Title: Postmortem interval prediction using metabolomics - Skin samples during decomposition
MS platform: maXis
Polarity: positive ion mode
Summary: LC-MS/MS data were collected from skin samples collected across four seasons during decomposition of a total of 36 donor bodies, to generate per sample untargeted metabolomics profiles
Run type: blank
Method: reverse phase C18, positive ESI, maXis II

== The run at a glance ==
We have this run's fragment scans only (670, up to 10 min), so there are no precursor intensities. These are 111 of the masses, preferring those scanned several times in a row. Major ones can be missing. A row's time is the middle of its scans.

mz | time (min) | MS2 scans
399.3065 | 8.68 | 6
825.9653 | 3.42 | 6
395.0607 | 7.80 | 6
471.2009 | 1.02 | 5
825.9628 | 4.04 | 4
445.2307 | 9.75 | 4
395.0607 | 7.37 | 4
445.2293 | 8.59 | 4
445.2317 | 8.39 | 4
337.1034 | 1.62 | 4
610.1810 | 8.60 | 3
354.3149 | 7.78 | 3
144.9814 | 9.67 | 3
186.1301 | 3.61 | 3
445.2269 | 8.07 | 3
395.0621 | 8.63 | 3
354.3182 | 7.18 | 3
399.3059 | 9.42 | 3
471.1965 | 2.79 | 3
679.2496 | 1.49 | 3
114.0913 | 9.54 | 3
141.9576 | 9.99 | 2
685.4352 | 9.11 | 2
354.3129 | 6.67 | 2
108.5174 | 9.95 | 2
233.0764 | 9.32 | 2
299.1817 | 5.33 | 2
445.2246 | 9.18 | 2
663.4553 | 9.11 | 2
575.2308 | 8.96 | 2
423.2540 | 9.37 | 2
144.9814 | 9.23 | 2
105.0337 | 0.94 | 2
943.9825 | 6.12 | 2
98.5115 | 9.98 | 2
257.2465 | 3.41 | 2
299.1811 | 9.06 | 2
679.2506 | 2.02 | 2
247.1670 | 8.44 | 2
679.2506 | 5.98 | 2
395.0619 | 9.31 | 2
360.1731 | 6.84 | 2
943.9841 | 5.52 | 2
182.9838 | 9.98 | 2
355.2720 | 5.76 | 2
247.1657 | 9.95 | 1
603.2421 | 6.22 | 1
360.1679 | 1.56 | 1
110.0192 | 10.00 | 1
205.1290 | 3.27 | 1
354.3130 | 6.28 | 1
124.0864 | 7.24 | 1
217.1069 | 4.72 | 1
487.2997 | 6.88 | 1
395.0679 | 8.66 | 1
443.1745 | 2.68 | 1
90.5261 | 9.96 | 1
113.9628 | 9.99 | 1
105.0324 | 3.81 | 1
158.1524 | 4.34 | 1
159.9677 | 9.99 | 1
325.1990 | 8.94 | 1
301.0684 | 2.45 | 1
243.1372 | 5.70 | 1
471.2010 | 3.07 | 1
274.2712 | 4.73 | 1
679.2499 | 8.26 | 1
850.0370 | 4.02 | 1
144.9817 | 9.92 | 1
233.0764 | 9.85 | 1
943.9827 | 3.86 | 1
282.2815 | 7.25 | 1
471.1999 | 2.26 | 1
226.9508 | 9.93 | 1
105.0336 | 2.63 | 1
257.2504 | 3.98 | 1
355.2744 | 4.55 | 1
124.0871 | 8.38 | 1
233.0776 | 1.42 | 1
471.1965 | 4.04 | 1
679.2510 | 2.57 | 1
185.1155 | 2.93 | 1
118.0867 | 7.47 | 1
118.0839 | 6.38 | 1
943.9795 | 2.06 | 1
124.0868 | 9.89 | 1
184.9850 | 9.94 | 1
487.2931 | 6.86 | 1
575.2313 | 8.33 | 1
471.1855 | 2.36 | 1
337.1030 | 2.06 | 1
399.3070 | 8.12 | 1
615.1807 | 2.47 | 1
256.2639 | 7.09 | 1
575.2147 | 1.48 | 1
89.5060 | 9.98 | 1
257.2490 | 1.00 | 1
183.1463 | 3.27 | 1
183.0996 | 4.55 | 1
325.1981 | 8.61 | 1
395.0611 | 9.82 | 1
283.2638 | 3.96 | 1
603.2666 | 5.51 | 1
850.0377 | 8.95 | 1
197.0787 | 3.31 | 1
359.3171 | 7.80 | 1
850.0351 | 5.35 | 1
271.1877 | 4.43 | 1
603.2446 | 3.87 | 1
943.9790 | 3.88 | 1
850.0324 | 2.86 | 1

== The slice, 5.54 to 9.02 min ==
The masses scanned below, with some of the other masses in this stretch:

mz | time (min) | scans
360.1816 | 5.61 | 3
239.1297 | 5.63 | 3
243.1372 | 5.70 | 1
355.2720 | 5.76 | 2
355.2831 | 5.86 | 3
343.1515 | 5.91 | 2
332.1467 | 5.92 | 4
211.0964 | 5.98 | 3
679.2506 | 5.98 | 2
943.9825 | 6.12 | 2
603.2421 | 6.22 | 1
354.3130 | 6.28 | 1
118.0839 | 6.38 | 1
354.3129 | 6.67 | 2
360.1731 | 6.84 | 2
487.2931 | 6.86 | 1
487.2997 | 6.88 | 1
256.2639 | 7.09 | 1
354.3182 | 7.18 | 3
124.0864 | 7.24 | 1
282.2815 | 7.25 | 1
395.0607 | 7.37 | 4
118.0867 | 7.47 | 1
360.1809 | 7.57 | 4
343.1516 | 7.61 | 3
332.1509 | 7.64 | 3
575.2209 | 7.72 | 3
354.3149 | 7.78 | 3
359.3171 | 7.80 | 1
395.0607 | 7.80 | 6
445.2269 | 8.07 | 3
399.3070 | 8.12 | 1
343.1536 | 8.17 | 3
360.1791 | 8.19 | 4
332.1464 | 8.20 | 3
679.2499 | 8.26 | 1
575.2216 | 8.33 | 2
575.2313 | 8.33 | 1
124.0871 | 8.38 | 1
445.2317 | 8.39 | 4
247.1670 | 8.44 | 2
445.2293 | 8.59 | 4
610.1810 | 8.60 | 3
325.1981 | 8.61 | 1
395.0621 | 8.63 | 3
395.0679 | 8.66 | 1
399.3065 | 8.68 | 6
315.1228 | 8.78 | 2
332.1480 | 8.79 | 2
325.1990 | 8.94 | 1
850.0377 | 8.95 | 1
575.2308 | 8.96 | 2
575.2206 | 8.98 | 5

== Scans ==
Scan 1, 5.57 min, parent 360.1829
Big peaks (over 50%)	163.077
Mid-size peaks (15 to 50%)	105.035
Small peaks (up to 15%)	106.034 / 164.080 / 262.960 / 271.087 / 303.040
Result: [M+NH4]+ of C20H22O5; probably Di(propylene glycol) dibenzoate, CC(COCC(C)OC(=O)c1ccccc1)OC(=O)c1ccccc1 or a near isomer. (p = 0.78). Class: Benzene and substituted derivatives. A better scan would help confirm this.
Possible structures for C20H22O5 [M+NH4]+ (probability): Di(propylene glycol) dibenzoate, CC(COCC(C)OC(=O)c1ccccc1)OC(=O)c1ccccc1 (0.46) | 2-(2-benzoyloxypropoxy)propyl benzoate, CC(COC(=O)c1ccccc1)OCC(C)OC(=O)c1ccccc1 (0.19) | 2-(1-benzoyloxypropan-2-yloxy)propyl benzoate, CC(COC(=O)c1ccccc1)OC(C)COC(=O)c1ccccc1 (0.09) | 3-(3-benzoyloxypropoxy)propyl benzoate, O=C(OCCCOCCCOC(=O)c1ccccc1)c1ccccc1 (0.08) | none of these (0.18)
Peaks: m/z 163.077 C10H11O2+

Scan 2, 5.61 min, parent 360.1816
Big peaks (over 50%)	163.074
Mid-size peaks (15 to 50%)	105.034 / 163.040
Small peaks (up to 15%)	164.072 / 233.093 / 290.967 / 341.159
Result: Ion formula probably C20H26NO5+. A better scan would help confirm this. (p = 0.86).
Peaks: m/z 164.072 C9H10NO2+ | m/z 163.074 C10H11O2+ | m/z 163.040 C9H7O3+ | m/z 105.034 C7H5O+

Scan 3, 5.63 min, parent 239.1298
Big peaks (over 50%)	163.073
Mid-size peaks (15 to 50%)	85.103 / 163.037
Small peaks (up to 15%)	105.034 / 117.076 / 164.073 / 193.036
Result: Ion formula probably C13H19O4+. A better scan would help confirm this. Some main peaks are unassigned, so the spectrum may be mixed.

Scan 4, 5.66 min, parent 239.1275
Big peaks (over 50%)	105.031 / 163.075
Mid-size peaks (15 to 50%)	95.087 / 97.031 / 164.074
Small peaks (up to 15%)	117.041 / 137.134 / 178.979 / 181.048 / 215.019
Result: Ion formula C13H19O4+; adduct and structure open. A better scan would help confirm this.

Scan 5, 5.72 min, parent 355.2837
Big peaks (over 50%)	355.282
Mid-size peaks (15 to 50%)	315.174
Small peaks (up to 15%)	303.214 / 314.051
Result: Ion formula C21H39O4+; adduct and structure open. A better scan would help confirm this.

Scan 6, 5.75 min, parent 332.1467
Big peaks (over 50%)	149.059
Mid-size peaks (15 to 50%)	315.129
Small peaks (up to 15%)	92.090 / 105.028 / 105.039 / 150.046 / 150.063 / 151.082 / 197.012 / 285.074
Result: Ion formula C18H22NO5+; adduct and structure open. A better scan would help confirm this. (p = 0.90).
Peaks: m/z 149.059 C9H9O2+

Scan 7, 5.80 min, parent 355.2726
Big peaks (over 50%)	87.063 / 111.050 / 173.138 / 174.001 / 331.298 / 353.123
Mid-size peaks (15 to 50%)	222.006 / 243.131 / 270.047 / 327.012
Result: Ion formula probably C21H36N2NaO+. This ion alone may not settle the call.

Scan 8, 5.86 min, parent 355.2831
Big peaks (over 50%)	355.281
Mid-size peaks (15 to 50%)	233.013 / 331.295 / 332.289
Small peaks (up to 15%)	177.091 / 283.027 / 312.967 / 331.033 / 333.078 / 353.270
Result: Ion formula C21H39O4+; adduct and structure open. A better scan would help confirm this.

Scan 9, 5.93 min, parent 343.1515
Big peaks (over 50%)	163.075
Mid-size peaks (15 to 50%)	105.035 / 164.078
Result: [M+H]+ of C20H22O5; probably Di(propylene glycol) dibenzoate, CC(COCC(C)OC(=O)c1ccccc1)OC(=O)c1ccccc1 or a near isomer. A better scan would help confirm this. (p = 0.79).
Possible structures for C20H22O5 [M+H]+ (probability): Di(propylene glycol) dibenzoate, CC(COCC(C)OC(=O)c1ccccc1)OC(=O)c1ccccc1 (0.39) | 2-(2-benzoyloxypropoxy)propyl benzoate, CC(COC(=O)c1ccccc1)OCC(C)OC(=O)c1ccccc1 (0.09) | 3-(3-benzoyloxypropoxy)propyl benzoate, O=C(OCCCOCCCOC(=O)c1ccccc1)c1ccccc1 (0.08) | 2-(1-benzoyloxypropan-2-yloxy)propyl benzoate, CC(COC(=O)c1ccccc1)OC(C)COC(=O)c1ccccc1 (0.07) | none of these (0.37)
Peaks: m/z 163.075 C10H11O2+

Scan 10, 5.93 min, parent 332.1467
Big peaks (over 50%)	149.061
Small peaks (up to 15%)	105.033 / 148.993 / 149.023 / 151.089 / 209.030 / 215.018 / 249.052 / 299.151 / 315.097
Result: Ion formula C18H22NO5+; adduct and structure open. A better scan would help confirm this. (p = 0.96).
Peaks: m/z 149.061 C9H9O2+ | m/z 149.023 C8H5O3+ | m/z 105.033 C7H5O+

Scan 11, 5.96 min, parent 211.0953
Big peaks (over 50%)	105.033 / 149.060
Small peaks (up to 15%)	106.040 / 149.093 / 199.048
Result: [M+H]+ of C11H14O4, probably 2-(2-Hydroxyethoxy)ethyl benzoate, O=C(OCCOCCO)c1ccccc1. (p = 0.75). Class: Benzene and substituted derivatives.
Possible structures for C11H14O4 [M+H]+ (probability): 2-(2-Hydroxyethoxy)ethyl benzoate, O=C(OCCOCCO)c1ccccc1 (0.75) | none of these (0.25)
Peaks: m/z 149.060 C9H9O2+ (*CCOC(=O)c1ccccc1) | m/z 105.033 C7H5O+ benzoyl

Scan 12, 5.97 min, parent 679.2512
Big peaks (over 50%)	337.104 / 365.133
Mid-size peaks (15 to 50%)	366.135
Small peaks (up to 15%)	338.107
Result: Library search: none. Candidate ion formulas, none certain: C40H39O10+, score 0.15.

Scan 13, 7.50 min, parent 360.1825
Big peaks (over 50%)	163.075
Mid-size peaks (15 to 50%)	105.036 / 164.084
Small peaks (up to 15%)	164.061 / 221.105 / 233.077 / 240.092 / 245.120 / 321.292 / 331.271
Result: Tentatively Di(propylene glycol) dibenzoate, CC(COCC(C)OC(=O)c1ccccc1)OC(=O)c1ccccc1 (C20H22O5, [M+NH4]+). (p = 0.60). Class: Benzene and substituted derivatives.
Possible structures for C20H22O5 [M+NH4]+ (probability): Di(propylene glycol) dibenzoate, CC(COCC(C)OC(=O)c1ccccc1)OC(=O)c1ccccc1 (0.60) | 2-(2-benzoyloxypropoxy)propyl benzoate, CC(COC(=O)c1ccccc1)OCC(C)OC(=O)c1ccccc1 (0.14) | 2-(1-benzoyloxypropan-2-yloxy)propyl benzoate, CC(COC(=O)c1ccccc1)OC(C)COC(=O)c1ccccc1 (0.06) | 3-(3-benzoyloxypropoxy)propyl benzoate, O=C(OCCCOCCCOC(=O)c1ccccc1)c1ccccc1 (0.04) | none of these (0.16)
Peaks: m/z 163.075 C10H11O2+

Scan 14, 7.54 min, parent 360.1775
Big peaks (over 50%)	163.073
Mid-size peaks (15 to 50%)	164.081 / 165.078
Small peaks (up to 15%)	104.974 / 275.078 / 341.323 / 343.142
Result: Ion formula C20H26NO5+; adduct and structure open. A better scan would help confirm this. Some main peaks are unassigned, so the spectrum may be mixed.

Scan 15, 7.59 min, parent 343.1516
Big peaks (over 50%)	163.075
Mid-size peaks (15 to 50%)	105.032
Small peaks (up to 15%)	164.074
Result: Tentatively Di(propylene glycol) dibenzoate, CC(COCC(C)OC(=O)c1ccccc1)OC(=O)c1ccccc1 (C20H22O5, [M+H]+). A better scan would help confirm this. (p = 0.65).
Possible structures for C20H22O5 [M+H]+ (probability): Di(propylene glycol) dibenzoate, CC(COCC(C)OC(=O)c1ccccc1)OC(=O)c1ccccc1 (0.65) | 3-(3-benzoyloxypropoxy)propyl benzoate, O=C(OCCCOCCCOC(=O)c1ccccc1)c1ccccc1 (0.08) | 2-(2-benzoyloxypropoxy)propyl benzoate, CC(COC(=O)c1ccccc1)OCC(C)OC(=O)c1ccccc1 (0.07) | 3-(2-benzoyloxypropoxy)propyl benzoate, CC(COCCCOC(=O)c1ccccc1)OC(=O)c1ccccc1 (0.03) | none of these (0.17)
Peaks: m/z 163.075 C10H11O2+ | m/z 105.032 C7H5O+

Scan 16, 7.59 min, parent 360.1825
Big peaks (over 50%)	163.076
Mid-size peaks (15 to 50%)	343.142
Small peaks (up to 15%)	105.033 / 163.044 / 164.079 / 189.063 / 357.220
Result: Tentatively Di(propylene glycol) dibenzoate, CC(COCC(C)OC(=O)c1ccccc1)OC(=O)c1ccccc1 (C20H22O5, [M+NH4]+). (p = 0.60). Class: Benzene and substituted derivatives.
Possible structures for C20H22O5 [M+NH4]+ (probability): Di(propylene glycol) dibenzoate, CC(COCC(C)OC(=O)c1ccccc1)OC(=O)c1ccccc1 (0.60) | 2-(2-benzoyloxypropoxy)propyl benzoate, CC(COC(=O)c1ccccc1)OCC(C)OC(=O)c1ccccc1 (0.14) | 2-(1-benzoyloxypropan-2-yloxy)propyl benzoate, CC(COC(=O)c1ccccc1)OC(C)COC(=O)c1ccccc1 (0.06) | 3-(3-benzoyloxypropoxy)propyl benzoate, O=C(OCCCOCCCOC(=O)c1ccccc1)c1ccccc1 (0.04) | none of these (0.16)
Peaks: m/z 163.076 C10H11O2+ | m/z 105.033 C7H5O+

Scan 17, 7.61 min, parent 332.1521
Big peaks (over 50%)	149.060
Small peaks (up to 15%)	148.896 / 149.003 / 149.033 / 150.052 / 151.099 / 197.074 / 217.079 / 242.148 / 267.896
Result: Ion formula C18H22NO5+; adduct and structure open. A better scan would help confirm this. (p = 0.93).
Peaks: m/z 149.060 C9H9O2+

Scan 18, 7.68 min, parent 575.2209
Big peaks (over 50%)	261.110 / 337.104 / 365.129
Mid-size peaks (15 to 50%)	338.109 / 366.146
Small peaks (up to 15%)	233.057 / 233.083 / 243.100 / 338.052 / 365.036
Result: C31H36NaO9+; most likely C31H36O9 as [M+Na]+. No structure assigned. (p = 0.76).
Peaks: m/z 233.083 C13H13O4+ | m/z 233.057 C14H10NaO2+

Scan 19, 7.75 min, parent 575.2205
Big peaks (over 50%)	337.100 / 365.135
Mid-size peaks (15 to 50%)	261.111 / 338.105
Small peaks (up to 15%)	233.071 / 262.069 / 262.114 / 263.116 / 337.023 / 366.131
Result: C31H36NaO9+; most likely C31H36O9 as [M+Na]+. No structure assigned. A better scan would help confirm this. (p = 0.72)

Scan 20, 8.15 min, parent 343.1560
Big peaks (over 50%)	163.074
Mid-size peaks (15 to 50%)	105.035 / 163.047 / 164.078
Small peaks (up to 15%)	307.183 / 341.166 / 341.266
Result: Ion formula probably C20H23O5+. A better scan would help confirm this. Some main peaks are unassigned, so the spectrum may be mixed.

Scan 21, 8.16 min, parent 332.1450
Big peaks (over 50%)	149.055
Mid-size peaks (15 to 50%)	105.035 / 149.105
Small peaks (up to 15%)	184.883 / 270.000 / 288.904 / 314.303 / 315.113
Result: Ion formula C18H22NO5+; adduct and structure open. A better scan would help confirm this. Some main peaks are unassigned, so the spectrum may be mixed.

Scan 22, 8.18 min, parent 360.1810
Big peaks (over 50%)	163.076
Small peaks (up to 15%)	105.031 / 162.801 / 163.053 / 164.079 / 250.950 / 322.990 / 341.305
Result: [M+NH4]+ of C20H22O5; a weak lead is Di(propylene glycol) dibenzoate, CC(COCC(C)OC(=O)c1ccccc1)OC(=O)c1ccccc1 or something close to it. A better scan would help confirm this. (p = 0.60).
Possible structures for C20H22O5 [M+NH4]+ (probability): Di(propylene glycol) dibenzoate, CC(COCC(C)OC(=O)c1ccccc1)OC(=O)c1ccccc1 (0.26) | 2-(2-benzoyloxypropoxy)propyl benzoate, CC(COC(=O)c1ccccc1)OCC(C)OC(=O)c1ccccc1 (0.09) | 2-(1-benzoyloxypropan-2-yloxy)propyl benzoate, CC(COC(=O)c1ccccc1)OC(C)COC(=O)c1ccccc1 (0.08) | 3-(3-benzoyloxypropoxy)propyl benzoate, O=C(OCCCOCCCOC(=O)c1ccccc1)c1ccccc1 (0.06) | none of these (0.51)
Peaks: m/z 163.076 C10H11O2+ | m/z 163.053 C13H7+

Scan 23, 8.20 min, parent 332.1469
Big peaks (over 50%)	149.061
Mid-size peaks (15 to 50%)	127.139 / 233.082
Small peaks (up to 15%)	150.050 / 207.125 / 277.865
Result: Ion formula C18H22NO5+; adduct and structure open. A better scan would help confirm this. (p = 0.96).
Peaks: m/z 233.082 C13H13O4+ | m/z 149.061 C9H9O2+

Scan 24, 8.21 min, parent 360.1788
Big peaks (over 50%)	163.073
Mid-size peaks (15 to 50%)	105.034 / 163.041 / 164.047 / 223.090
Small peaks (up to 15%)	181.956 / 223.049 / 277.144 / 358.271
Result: Ion formula C20H26NO5+; adduct and structure open. A better scan would help confirm this. Some main peaks are unassigned, so the spectrum may be mixed.

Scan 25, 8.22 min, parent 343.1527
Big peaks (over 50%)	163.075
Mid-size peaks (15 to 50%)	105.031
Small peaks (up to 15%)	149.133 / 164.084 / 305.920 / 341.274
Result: Tentatively Di(propylene glycol) dibenzoate, CC(COCC(C)OC(=O)c1ccccc1)OC(=O)c1ccccc1 (C20H22O5, [M+H]+). (p = 0.60). Class: Benzene and substituted derivatives.
Possible structures for C20H22O5 [M+H]+ (probability): Di(propylene glycol) dibenzoate, CC(COCC(C)OC(=O)c1ccccc1)OC(=O)c1ccccc1 (0.60) | 2-(2-benzoyloxypropoxy)propyl benzoate, CC(COC(=O)c1ccccc1)OCC(C)OC(=O)c1ccccc1 (0.11) | 3-(3-benzoyloxypropoxy)propyl benzoate, O=C(OCCCOCCCOC(=O)c1ccccc1)c1ccccc1 (0.10) | 2-(1-benzoyloxypropan-2-yloxy)propyl benzoate, CC(COC(=O)c1ccccc1)OC(C)COC(=O)c1ccccc1 (0.09) | none of these (0.10)
Peaks: m/z 163.075 C10H11O2+ | m/z 149.133 C11H17+

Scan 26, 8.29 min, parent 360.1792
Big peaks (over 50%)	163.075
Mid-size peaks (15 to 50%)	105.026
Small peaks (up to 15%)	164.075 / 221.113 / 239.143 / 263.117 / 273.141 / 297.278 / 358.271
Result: [M+NH4]+ of C20H22O5; probably Di(propylene glycol) dibenzoate, CC(COCC(C)OC(=O)c1ccccc1)OC(=O)c1ccccc1 or a near isomer. (p = 0.74). Class: Benzene and substituted derivatives.
Possible structures for C20H22O5 [M+NH4]+ (probability): Di(propylene glycol) dibenzoate, CC(COCC(C)OC(=O)c1ccccc1)OC(=O)c1ccccc1 (0.49) | 2-(2-benzoyloxypropoxy)propyl benzoate, CC(COC(=O)c1ccccc1)OCC(C)OC(=O)c1ccccc1 (0.19) | 2-(1-benzoyloxypropan-2-yloxy)propyl benzoate, CC(COC(=O)c1ccccc1)OC(C)COC(=O)c1ccccc1 (0.09) | 3-(3-benzoyloxypropoxy)propyl benzoate, O=C(OCCCOCCCOC(=O)c1ccccc1)c1ccccc1 (0.06) | none of these (0.17)
Peaks: m/z 239.143 C17H19O+ | m/z 163.075 C10H11O2+

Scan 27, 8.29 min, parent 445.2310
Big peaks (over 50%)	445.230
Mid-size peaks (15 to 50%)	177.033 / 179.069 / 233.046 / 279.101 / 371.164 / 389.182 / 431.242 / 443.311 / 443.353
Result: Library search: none. Candidate ion formulas, none certain: C24H33N2O6+, score 0.15.

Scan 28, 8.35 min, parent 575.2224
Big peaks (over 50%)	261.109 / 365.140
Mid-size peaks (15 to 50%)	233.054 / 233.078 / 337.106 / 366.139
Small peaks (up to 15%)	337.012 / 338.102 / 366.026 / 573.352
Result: C31H36NaO9+; most likely C31H36O9 as [M+Na]+. No structure assigned. (p = 0.77).
Peaks: m/z 261.109 C13H18NaO4+ | m/z 233.078 C11H14NaO4+

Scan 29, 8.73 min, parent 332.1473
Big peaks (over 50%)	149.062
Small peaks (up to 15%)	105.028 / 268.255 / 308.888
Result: Ion formula C18H22NO5+; adduct and structure open. A better scan would help confirm this. Some main peaks are unassigned, so the spectrum may be mixed.

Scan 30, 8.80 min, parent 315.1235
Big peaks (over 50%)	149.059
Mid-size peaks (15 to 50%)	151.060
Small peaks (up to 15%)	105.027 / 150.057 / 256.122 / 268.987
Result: Tentatively Diethylene glycol dibenzoate, O=C(OCCOCCOC(=O)c1ccccc1)c1ccccc1 (C18H18O5, [M+H]+). A better scan would help confirm this. (p = 0.60).
Possible structures for C18H18O5 [M+H]+ (probability): Diethylene glycol dibenzoate, O=C(OCCOCCOC(=O)c1ccccc1)c1ccccc1 (0.60) | none of these (0.40)
Peaks: m/z 151.060 C5H11O5+ | m/z 149.059 C9H9O2+

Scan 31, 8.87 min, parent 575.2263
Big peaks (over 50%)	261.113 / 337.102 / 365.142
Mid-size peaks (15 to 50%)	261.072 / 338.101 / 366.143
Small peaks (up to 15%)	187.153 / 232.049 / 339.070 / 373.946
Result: C31H36NaO9+; most likely C31H36O9 as [M+Na]+. No structure assigned. (p = 0.76).
Peaks: m/z 365.142 C22H21O5+ | m/z 337.102 C18H18NaO5+ | m/z 261.113 C15H17O4+

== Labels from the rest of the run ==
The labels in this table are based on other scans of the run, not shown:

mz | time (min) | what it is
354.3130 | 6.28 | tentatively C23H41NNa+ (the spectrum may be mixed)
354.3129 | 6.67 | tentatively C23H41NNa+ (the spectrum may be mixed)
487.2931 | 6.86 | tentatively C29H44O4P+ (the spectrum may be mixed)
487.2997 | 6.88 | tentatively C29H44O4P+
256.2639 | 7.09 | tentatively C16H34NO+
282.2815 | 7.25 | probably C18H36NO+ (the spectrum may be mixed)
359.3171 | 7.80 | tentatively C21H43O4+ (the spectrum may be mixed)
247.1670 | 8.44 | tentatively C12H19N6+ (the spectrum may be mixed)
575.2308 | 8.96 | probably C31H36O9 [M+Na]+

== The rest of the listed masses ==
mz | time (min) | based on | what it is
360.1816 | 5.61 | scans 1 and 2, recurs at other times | likely Di(propylene glycol) dibenzoate or an isomer, C20H22O5 [M+NH4]+, usually a lab contaminant (perhaps background, or a peak's tail)
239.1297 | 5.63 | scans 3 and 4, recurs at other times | tentatively C13H19O4+ (the spectrum may be mixed) (perhaps background, or a peak's tail)
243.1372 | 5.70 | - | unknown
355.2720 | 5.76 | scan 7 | tentatively C21H36N2NaO+
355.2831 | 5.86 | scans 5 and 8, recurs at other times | probably C21H39O4+ (perhaps background, or a peak's tail)
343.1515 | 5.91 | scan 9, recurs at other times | likely Di(propylene glycol) dibenzoate or an isomer, C20H22O5 [M+H]+, usually a lab contaminant (perhaps background, or a peak's tail)
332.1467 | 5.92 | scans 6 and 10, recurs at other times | probably C18H22NO5+ (perhaps background, or a peak's tail)
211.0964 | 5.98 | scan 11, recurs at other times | likely 2-(2-Hydroxyethoxy)ethyl benzoate, C11H14O4 [M+H]+, usually a lab contaminant (perhaps background, or a peak's tail)
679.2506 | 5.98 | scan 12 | unknown
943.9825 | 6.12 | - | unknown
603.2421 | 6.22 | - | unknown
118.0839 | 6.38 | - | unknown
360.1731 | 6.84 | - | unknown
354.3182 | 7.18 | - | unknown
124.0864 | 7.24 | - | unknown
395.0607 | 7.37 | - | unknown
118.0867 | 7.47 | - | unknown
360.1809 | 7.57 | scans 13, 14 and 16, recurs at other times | tentatively Di(propylene glycol) dibenzoate, C20H22O5 [M+NH4]+, usually a lab contaminant (perhaps background, or a peak's tail)
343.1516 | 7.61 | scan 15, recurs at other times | tentatively Di(propylene glycol) dibenzoate, C20H22O5 [M+H]+, usually a lab contaminant (perhaps background, or a peak's tail)
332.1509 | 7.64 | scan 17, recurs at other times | probably C18H22NO5+ (perhaps background, or a peak's tail)
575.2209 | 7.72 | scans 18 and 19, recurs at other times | probably C31H36O9 [M+Na]+ (perhaps background, or a peak's tail)
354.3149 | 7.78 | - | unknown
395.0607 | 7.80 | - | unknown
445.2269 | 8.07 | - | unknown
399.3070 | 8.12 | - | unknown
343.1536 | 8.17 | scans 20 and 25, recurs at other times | tentatively Di(propylene glycol) dibenzoate, C20H22O5 [M+H]+, usually a lab contaminant (perhaps background, or a peak's tail)
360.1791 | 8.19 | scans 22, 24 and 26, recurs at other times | likely Di(propylene glycol) dibenzoate or an isomer, C20H22O5 [M+NH4]+, usually a lab contaminant (perhaps background, or a peak's tail)
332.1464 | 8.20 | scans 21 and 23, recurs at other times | probably C18H22NO5+ (the spectrum may be mixed) (perhaps background, or a peak's tail)
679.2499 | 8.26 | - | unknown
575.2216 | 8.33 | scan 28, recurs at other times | probably C31H36O9 [M+Na]+ (perhaps background, or a peak's tail)
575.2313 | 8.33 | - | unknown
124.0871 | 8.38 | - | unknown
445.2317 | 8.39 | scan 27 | unknown
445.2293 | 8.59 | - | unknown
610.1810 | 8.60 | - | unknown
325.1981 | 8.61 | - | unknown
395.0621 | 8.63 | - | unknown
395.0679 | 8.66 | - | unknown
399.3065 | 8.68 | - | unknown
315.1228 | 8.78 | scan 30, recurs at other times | tentatively Diethylene glycol dibenzoate, C18H18O5 [M+H]+, usually a lab contaminant (perhaps background, or a peak's tail)
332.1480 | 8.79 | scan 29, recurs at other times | probably C18H22NO5+ (the spectrum may be mixed) (perhaps background, or a peak's tail)
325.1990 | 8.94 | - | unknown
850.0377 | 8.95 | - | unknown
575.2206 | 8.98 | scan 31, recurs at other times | probably C31H36O9 [M+Na]+ (perhaps background, or a peak's tail)